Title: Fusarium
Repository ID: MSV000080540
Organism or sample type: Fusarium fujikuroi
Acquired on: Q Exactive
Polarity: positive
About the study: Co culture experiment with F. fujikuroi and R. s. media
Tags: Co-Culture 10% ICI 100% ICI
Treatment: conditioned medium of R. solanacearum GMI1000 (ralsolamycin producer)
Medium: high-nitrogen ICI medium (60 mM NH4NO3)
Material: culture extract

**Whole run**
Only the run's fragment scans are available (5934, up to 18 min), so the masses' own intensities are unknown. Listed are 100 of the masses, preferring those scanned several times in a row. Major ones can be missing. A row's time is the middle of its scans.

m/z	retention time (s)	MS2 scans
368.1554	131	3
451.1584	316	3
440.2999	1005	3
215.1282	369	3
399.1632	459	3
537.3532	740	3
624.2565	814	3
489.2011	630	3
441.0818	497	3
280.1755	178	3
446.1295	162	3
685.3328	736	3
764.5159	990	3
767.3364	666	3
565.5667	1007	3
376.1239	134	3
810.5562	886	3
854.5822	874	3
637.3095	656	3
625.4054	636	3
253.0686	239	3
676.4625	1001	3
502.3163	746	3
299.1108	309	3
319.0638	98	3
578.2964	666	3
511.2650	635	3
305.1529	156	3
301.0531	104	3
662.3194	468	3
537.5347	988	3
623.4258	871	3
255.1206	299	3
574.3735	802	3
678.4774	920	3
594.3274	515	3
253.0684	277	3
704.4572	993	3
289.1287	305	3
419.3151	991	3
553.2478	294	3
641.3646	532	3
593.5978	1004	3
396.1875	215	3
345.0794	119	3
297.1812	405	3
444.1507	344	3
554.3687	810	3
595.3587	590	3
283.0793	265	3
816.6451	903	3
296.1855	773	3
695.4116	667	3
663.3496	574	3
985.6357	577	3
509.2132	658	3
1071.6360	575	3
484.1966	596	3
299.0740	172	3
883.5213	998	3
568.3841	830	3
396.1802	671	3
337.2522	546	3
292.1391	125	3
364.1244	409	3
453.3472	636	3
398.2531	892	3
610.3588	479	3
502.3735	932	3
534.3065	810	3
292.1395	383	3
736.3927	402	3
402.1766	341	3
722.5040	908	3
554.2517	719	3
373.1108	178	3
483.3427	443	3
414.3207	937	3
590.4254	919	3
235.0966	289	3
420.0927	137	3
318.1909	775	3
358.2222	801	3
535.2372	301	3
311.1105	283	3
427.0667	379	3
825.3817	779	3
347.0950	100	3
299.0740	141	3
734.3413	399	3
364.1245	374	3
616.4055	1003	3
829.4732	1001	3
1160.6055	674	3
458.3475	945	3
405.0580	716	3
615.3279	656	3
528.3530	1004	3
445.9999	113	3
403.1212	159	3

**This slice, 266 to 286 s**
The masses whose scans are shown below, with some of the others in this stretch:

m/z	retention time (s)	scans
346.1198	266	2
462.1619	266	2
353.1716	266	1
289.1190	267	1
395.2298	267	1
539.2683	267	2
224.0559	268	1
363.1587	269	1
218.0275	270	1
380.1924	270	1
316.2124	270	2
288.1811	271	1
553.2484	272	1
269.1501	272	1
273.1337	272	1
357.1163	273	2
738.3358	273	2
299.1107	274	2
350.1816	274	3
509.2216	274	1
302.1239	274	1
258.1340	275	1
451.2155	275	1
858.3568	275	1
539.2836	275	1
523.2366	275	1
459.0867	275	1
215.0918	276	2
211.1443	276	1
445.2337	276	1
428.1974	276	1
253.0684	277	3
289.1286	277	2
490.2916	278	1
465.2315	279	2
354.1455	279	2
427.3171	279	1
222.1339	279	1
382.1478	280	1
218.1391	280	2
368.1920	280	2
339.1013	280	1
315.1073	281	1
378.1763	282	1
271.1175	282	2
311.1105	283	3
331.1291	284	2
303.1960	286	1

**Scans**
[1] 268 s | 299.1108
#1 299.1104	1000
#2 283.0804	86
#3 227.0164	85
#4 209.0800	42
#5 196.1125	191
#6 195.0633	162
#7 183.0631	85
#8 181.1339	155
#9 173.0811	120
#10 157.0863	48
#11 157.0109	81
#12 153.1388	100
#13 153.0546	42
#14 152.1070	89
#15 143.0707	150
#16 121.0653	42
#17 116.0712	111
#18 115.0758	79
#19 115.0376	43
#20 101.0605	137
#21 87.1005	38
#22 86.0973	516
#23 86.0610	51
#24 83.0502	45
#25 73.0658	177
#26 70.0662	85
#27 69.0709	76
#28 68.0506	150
Fragments with one fitting formula: 157.0863 C8H13O3+, 121.0653 C8H9O+, 116.0712 C5H10NO2+, 115.0758 C6H11O2+, 101.0605 C5H9O2+, 86.0973 C5H12N+, 86.0610 C4H8NO+. Commonly read as 86.0973 (leucine or isoleucine immonium), though other structures fit.

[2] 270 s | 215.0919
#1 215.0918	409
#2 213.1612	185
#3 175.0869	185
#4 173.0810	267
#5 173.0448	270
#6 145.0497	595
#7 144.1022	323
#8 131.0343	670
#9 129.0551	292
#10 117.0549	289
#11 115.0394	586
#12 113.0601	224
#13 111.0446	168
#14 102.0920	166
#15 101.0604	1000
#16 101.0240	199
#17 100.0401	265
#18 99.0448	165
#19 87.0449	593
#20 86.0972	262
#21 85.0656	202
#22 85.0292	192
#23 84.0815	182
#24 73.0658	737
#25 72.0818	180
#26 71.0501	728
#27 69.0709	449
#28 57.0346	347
Precursor loses C2H2O to 173.0810, C3H6 to 173.0448. Fragments with one fitting formula: 129.0551 C6H9O3+, 117.0549 C5H9O3+, 115.0394 C5H7O3+, 113.0601 C6H9O2+, 111.0446 C6H7O2+, 101.0604 C5H9O2+, 101.0240 C4H5O3+, 99.0448 C5H7O2+, 87.0449 C4H7O2+, 85.0656 C5H9O+, 85.0292 C4H5O2+, 84.0815 C5H10N+. Commonly read as 84.0815 (lysine or pipecolate immonium), though other structures fit.

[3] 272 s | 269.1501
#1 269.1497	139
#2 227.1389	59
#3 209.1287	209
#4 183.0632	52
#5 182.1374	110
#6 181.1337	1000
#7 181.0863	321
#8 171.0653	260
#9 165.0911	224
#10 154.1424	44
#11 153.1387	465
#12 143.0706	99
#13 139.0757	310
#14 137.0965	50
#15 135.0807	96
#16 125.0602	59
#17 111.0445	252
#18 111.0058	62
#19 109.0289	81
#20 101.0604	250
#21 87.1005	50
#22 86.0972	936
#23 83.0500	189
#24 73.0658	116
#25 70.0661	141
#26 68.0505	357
Likely formula C13H20N2O4 ([M+H]+, ion C13H21N2O4+). (p = 0.78).
Annotated peaks:
68.0505 = C4H6N+
70.0661 = C4H8N+ (C9H13NO4 lost)
73.0658 = C4H9O+ (C9H12N2O3 lost)
83.0500 = C5H7O+ (C8H14N2O3 lost)
86.0972 = C5H12N+ (C8H9NO4 lost)
101.0604 = C5H9O2+ (C8H12N2O2 lost)
109.0289 = C6H5O2+ (C7H16N2O2 lost)
111.0445 = C6H7O2+ (C7H14N2O2 lost)
125.0602 = C7H9O2+ (C6H12N2O2 lost)
135.0807 = C9H11O+ (C4H10N2O3 lost)
137.0965 = C9H13O+ (C4H8N2O3 lost)
139.0757 = C8H11O2+ (C5H10N2O2 lost)
153.1387 = C9H17N2+ (C4H4O4 lost)
165.0911 = C10H13O2+ (C3H8N2O2 lost)
171.0653 = C8H11O4+ (C5H10N2 lost)
181.0863 = C10H13O3+ (C3H8N2O lost)
181.1337 = C10H17N2O+ (C3H4O3 lost)
209.1287 = C11H17N2O2+ (C2H4O2 lost)
227.1389 = C11H19N2O3+ (C2H2O lost)
269.1497 = C13H21N2O4+ (precursor)

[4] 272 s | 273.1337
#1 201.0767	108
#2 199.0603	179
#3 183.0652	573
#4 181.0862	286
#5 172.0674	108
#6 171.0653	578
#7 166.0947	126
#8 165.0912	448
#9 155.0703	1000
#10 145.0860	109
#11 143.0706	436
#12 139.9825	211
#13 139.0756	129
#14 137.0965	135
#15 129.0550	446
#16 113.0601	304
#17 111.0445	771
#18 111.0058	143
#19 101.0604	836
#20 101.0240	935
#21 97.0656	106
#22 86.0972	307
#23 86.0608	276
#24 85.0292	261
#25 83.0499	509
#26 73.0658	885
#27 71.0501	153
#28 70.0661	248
Fragments with one fitting formula: 137.0965 C9H13O+, 129.0550 C6H9O3+, 113.0601 C6H9O2+, 111.0445 C6H7O2+, 101.0604 C5H9O2+, 101.0240 C4H5O3+, 97.0656 C6H9O+, 86.0972 C5H12N+, 86.0608 C4H8NO+, 85.0292 C4H5O2+, 83.0499 C5H7O+. Commonly read as 86.0972 (leucine or isoleucine immonium), though other structures fit.

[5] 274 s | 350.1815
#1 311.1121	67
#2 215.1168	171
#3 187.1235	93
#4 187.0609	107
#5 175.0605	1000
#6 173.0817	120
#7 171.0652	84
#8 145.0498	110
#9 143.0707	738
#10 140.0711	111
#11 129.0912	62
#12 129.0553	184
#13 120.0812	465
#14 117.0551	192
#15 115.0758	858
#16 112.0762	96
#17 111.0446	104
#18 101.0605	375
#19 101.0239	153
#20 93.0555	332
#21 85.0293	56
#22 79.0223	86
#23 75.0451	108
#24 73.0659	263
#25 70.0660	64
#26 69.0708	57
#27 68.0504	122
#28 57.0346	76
Best ion formula, uncertain: C15H28NO8+. (p = 0.75).
Annotated peaks:
57.0346 = C3H5O+
69.0708 = C5H9+
73.0659 = C4H9O+
75.0451 = C3H7O2+
85.0293 = C4H5O2+
93.0555 = C3H9O3+
101.0239 = C4H5O3+
101.0605 = C5H9O2+
111.0446 = C6H7O2+
115.0758 = C6H11O2+
117.0551 = C5H9O3+
129.0553 = C6H9O3+
129.0912 = C7H13O2+
145.0498 = C6H9O4+
171.0652 = C8H11O4+ (C7H17NO4 lost)
173.0817 = C8H13O4+ (C7H15NO4 lost)
175.0605 = C7H11O5+ (C8H17NO3 lost)
187.0609 = C8H11O5+ (C7H17NO3 lost)

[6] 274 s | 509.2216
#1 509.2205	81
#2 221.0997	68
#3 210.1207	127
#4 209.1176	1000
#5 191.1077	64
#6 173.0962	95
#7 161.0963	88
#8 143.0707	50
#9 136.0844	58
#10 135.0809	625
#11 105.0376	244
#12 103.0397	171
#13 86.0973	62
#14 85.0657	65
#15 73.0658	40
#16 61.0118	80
Fragments with one fitting formula: 135.0809 C9H11O+, 103.0397 C4H7O3+, 86.0973 C5H12N+, 85.0657 C5H9O+. Formula candidates: C27H33N4O4S+, score 0.09.

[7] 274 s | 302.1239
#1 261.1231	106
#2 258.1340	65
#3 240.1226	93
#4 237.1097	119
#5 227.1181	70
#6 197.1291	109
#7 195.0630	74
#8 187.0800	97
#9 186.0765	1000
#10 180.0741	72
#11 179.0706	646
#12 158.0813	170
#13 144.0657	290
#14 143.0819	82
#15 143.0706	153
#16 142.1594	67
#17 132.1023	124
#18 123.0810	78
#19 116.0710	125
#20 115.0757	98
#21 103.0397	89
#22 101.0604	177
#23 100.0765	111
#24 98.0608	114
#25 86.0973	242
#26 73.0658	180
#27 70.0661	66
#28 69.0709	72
Fragments with one fitting formula: 144.0657 C6H10NO3+, 132.1023 C6H14NO2+, 123.0810 C8H11O+, 116.0710 C5H10NO2+, 115.0757 C6H11O2+, 103.0397 C4H7O3+, 101.0604 C5H9O2+, 100.0765 C5H10NO+, 98.0608 C5H8NO+, 86.0973 C5H12N+. Commonly read as 86.0973 (leucine or isoleucine immonium), though other structures fit. Formula candidates: C13H20NO7+, score 0.30.

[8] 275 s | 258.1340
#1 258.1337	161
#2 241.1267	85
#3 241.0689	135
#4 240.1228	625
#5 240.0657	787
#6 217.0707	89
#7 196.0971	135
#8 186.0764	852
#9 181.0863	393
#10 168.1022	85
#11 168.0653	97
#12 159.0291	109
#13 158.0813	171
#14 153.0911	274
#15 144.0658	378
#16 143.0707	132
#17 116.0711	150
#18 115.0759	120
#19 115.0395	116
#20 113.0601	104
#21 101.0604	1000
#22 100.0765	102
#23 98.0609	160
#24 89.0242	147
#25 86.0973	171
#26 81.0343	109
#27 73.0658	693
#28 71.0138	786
Best ion formula, uncertain: C12H20NO5+. (p = 0.71).
Annotated peaks:
71.0138 = C3H3O2+ (C9H17NO3 lost)
73.0658 = C4H9O+ (C8H11NO4 lost)
81.0343 = C5H5O+ (C7H15NO4 lost)
86.0973 = C5H12N+ (C7H8O5 lost)
89.0242 = C3H5O3+ (C9H15NO2 lost)
98.0609 = C5H8NO+ (C7H12O4 lost)
100.0765 = C5H10NO+ (C7H10O4 lost)
101.0604 = C5H9O2+ (C7H11NO3 lost)
113.0601 = C6H9O2+ (C6H11NO3 lost)
115.0395 = C5H7O3+ (C7H13NO2 lost)
115.0759 = C6H11O2+ (C6H9NO3 lost)
116.0711 = C5H10NO2+ (C7H10O3 lost)
144.0658 = C6H10NO3+ (C6H10O2 lost)
153.0911 = C9H13O2+ (C3H7NO3 lost)
158.0813 = C7H12NO3+ (C5H8O2 lost)
159.0291 = C6H7O5+ (C6H13N lost)
168.0653 = C8H10NO3+ (C4H10O2 lost)
168.1022 = C9H14NO2+ (C3H6O3 lost)
181.0863 = C10H13O3+ (C2H7NO2 lost)
186.0764 = C8H12NO4+ (C4H8O lost)
196.0971 = C10H14NO3+ (C2H6O2 lost)
240.1228 = C12H18NO4+ (H2O lost)
258.1337 = C12H20NO5+ (precursor)

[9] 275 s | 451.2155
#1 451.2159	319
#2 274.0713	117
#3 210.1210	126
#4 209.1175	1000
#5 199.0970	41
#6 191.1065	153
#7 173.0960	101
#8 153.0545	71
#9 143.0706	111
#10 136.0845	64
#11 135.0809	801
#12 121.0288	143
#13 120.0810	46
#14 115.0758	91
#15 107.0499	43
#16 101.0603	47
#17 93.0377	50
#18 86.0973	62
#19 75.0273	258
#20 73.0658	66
Fragments with one fitting formula: 135.0809 C9H11O+, 115.0758 C6H11O2+, 86.0973 C5H12N+.

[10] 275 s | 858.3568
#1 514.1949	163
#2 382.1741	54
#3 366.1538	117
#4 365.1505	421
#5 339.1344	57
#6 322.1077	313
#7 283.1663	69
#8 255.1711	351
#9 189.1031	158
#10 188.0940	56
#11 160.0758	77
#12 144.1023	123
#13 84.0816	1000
Fragments with one fitting formula: 144.1023 C7H14NO2+, 84.0816 C5H10N+. Commonly read as 84.0816 (lysine or pipecolate immonium), though other structures fit.

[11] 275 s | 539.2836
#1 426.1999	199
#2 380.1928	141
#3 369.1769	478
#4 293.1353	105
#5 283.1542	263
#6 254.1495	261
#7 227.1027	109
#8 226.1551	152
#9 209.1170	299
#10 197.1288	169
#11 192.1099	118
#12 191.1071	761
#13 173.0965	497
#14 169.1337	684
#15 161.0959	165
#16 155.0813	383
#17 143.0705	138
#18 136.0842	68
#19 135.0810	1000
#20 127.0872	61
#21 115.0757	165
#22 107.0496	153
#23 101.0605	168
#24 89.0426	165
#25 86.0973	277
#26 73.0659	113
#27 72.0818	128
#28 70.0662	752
Fragments with one fitting formula: 135.0810 C9H11O+, 127.0872 C6H11N2O+, 115.0757 C6H11O2+, 107.0496 C7H7O+, 101.0605 C5H9O2+, 86.0973 C5H12N+. Commonly read as 86.0973 (leucine or isoleucine immonium), though other structures fit.

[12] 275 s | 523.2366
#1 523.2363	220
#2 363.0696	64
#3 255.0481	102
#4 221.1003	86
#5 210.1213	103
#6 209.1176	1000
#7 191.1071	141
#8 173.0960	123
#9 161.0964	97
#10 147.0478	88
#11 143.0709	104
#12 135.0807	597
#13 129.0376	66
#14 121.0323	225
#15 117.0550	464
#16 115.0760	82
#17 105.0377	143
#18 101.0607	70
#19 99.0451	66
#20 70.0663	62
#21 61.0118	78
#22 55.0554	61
Fragments with one fitting formula: 135.0807 C9H11O+, 117.0550 C5H9O3+, 115.0760 C6H11O2+, 101.0607 C5H9O2+, 99.0451 C5H7O2+. Formula candidates: C28H35N4O4S+, score 0.10; C27H39O8S+, score 0.09.

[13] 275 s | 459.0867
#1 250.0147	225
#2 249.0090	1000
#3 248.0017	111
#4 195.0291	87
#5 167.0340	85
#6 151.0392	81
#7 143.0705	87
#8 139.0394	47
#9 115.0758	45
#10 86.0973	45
Formula candidates: C17H19N2O13+, score 0.21.

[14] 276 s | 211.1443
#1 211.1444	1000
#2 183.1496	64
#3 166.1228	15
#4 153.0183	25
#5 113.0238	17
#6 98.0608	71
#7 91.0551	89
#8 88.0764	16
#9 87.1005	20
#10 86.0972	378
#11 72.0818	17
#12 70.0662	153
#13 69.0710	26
Likely formula C11H18N2O2 ([M+H]+, ion C11H19N2O2+). (p = 0.90). Class: Carboxylic acids and derivatives.
Candidates for C11H18N2O2 [M+H]+, with the chance of each:
18% Cyclo(proline-leucine), CC(C)CC1NC(=O)C2CCCN2C1=O
82% not listed
Annotated peaks:
69.0710 = C5H9+ (C6H10N2O2 lost)
70.0662 = C4H8N+ (C7H11NO2 lost)
72.0818 = C4H10N+ (C7H9NO2 lost)
86.0972 = C5H12N+ (C6H7NO2 lost)
88.0764 = C4H10NO+ (C7H9NO lost)
91.0551 = C7H7+ (C4H12N2O2 lost)
98.0608 = C5H8NO+ (C6H11NO lost)
166.1228 = C10H16NO+ (CH3NO lost)
183.1496 = C10H19N2O+ (CO lost)
211.1444 = C11H19N2O2+ (precursor)

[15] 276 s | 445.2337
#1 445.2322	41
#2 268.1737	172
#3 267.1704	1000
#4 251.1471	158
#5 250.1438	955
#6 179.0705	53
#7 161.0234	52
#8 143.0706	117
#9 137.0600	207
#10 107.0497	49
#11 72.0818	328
[M+H]+ of C24H32N2O6; best candidate, uncertain: JBIR-94, COc1cc(CCC(=O)NCCCCNC(=O)CCc2ccc(O)c(OC)c2)ccc1O. (p = 0.69). Class: Phenols.
Candidates for C24H32N2O6 [M+H]+, with the chance of each:
69% JBIR-94, COc1cc(CCC(=O)NCCCCNC(=O)CCc2ccc(O)c(OC)c2)ccc1O
31% not listed
Annotated peaks:
72.0818 = C4H10N+
107.0497 = C7H7O+
137.0600 = C8H9O2+
161.0234 = C9H5O3+
179.0705 = C10H11O3+
250.1438 = C14H20NO3+ (C10H13NO3 lost)
267.1704 = C14H23N2O3+ (C10H10O3 lost)
445.2322 = C24H33N2O6+ (precursor)

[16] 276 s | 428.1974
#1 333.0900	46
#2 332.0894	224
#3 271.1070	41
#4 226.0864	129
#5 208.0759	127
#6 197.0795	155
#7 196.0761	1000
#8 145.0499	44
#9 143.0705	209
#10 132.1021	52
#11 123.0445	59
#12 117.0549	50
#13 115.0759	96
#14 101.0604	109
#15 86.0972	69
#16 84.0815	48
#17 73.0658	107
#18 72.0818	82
Fragments with one fitting formula: 132.1021 C6H14NO2+, 123.0445 C7H7O2+, 115.0759 C6H11O2+, 101.0604 C5H9O2+, 86.0972 C5H12N+.

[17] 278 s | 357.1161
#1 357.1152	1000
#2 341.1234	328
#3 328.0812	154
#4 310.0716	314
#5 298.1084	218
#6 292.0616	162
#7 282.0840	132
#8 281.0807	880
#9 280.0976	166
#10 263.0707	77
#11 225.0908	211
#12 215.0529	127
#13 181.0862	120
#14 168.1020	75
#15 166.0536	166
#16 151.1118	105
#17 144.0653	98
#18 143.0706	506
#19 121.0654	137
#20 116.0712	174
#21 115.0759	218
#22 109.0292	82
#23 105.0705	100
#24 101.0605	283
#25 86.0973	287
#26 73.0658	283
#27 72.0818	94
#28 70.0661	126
Fragments with one fitting formula: 144.0653 C6H10NO3+, 121.0654 C8H9O+, 116.0712 C5H10NO2+, 115.0759 C6H11O2+, 109.0292 C6H5O2+, 105.0705 C8H9+, 101.0605 C5H9O2+, 86.0973 C5H12N+, 70.0661 C4H8N+. Commonly read as 86.0973 (leucine or isoleucine immonium), though other structures fit.

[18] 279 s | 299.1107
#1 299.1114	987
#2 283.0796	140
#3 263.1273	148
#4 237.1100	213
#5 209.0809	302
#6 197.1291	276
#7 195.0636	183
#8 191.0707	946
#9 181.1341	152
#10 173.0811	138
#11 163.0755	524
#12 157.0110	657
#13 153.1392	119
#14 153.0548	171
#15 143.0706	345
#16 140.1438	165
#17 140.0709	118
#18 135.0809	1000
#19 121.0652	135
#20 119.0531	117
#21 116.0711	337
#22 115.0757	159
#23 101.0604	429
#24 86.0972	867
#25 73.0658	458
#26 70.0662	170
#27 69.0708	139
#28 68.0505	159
Fragments with one fitting formula: 140.0709 C7H10NO2+, 135.0809 C9H11O+, 121.0652 C8H9O+, 116.0711 C5H10NO2+, 115.0757 C6H11O2+, 101.0604 C5H9O2+, 86.0972 C5H12N+, 69.0708 C5H9+. Commonly read as 86.0972 (leucine or isoleucine immonium), though other structures fit.

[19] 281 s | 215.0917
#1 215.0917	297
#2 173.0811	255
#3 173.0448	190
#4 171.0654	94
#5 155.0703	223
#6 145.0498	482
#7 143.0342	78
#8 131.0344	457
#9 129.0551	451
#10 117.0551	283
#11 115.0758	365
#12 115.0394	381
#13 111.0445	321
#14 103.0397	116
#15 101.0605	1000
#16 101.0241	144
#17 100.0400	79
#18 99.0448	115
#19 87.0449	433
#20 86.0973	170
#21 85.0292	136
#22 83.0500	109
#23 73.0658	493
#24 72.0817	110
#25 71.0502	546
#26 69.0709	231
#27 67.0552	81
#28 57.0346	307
Precursor loses C2H2O to 173.0811, C3H6 to 173.0448, C2H4O2 to 155.0703, C5H8O4 to 83.0500. Fragments with one fitting formula: 131.0344 C5H7O4+, 129.0551 C6H9O3+, 117.0551 C5H9O3+, 115.0758 C6H11O2+, 115.0394 C5H7O3+, 111.0445 C6H7O2+, 103.0397 C4H7O3+, 101.0605 C5H9O2+, 101.0241 C4H5O3+, 99.0448 C5H7O2+, 87.0449 C4H7O2+, 85.0292 C4H5O2+, 83.0500 C5H7O+.

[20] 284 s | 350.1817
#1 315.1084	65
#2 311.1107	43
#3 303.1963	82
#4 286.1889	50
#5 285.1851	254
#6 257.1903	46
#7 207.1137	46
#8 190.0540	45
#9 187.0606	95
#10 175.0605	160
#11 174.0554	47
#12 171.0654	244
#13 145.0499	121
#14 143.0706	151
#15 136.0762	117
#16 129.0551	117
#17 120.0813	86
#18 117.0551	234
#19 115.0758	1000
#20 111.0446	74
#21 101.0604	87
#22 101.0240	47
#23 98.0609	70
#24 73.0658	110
Best ion formula, uncertain: C15H28NO8+. This scan alone may not settle the call. (p = 0.63).
Annotated peaks:
73.0658 = C4H9O+
101.0240 = C4H5O3+
101.0604 = C5H9O2+
111.0446 = C6H7O2+
115.0758 = C6H11O2+
117.0551 = C5H9O3+
129.0551 = C6H9O3+
145.0499 = C6H9O4+
171.0654 = C8H11O4+ (C7H17NO4 lost)
174.0554 = C10H8NO2+
175.0605 = C7H11O5+ (C8H17NO3 lost)
187.0606 = C8H11O5+ (C7H17NO3 lost)

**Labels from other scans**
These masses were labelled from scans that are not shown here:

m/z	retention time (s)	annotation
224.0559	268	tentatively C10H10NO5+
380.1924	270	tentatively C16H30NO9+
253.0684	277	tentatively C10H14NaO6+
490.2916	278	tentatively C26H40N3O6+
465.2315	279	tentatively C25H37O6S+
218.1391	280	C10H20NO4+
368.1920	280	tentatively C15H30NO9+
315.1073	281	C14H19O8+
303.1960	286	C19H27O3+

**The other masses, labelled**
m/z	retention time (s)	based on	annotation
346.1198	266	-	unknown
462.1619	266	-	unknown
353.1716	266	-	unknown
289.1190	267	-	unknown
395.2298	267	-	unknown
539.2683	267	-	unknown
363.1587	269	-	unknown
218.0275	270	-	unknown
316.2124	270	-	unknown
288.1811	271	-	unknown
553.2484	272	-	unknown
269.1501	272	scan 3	probably C13H20N2O4 [M+H]+
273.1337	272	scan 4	unknown
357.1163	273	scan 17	unknown
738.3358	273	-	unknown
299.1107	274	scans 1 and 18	unknown
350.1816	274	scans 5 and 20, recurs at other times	tentatively C15H28NO8+ (perhaps background, or a peak's tail)
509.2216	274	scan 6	unknown
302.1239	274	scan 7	unknown
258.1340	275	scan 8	tentatively C12H20NO5+
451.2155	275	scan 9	unknown
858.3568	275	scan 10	unknown
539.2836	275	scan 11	unknown
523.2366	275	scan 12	unknown
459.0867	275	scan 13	unknown
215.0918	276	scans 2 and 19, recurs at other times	unknown (perhaps background, or a peak's tail)
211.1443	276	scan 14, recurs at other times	probably C11H18N2O2 [M+H]+ (perhaps background, or a peak's tail)
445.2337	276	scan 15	tentatively JBIR-94, C24H32N2O6 [M+H]+
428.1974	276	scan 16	unknown
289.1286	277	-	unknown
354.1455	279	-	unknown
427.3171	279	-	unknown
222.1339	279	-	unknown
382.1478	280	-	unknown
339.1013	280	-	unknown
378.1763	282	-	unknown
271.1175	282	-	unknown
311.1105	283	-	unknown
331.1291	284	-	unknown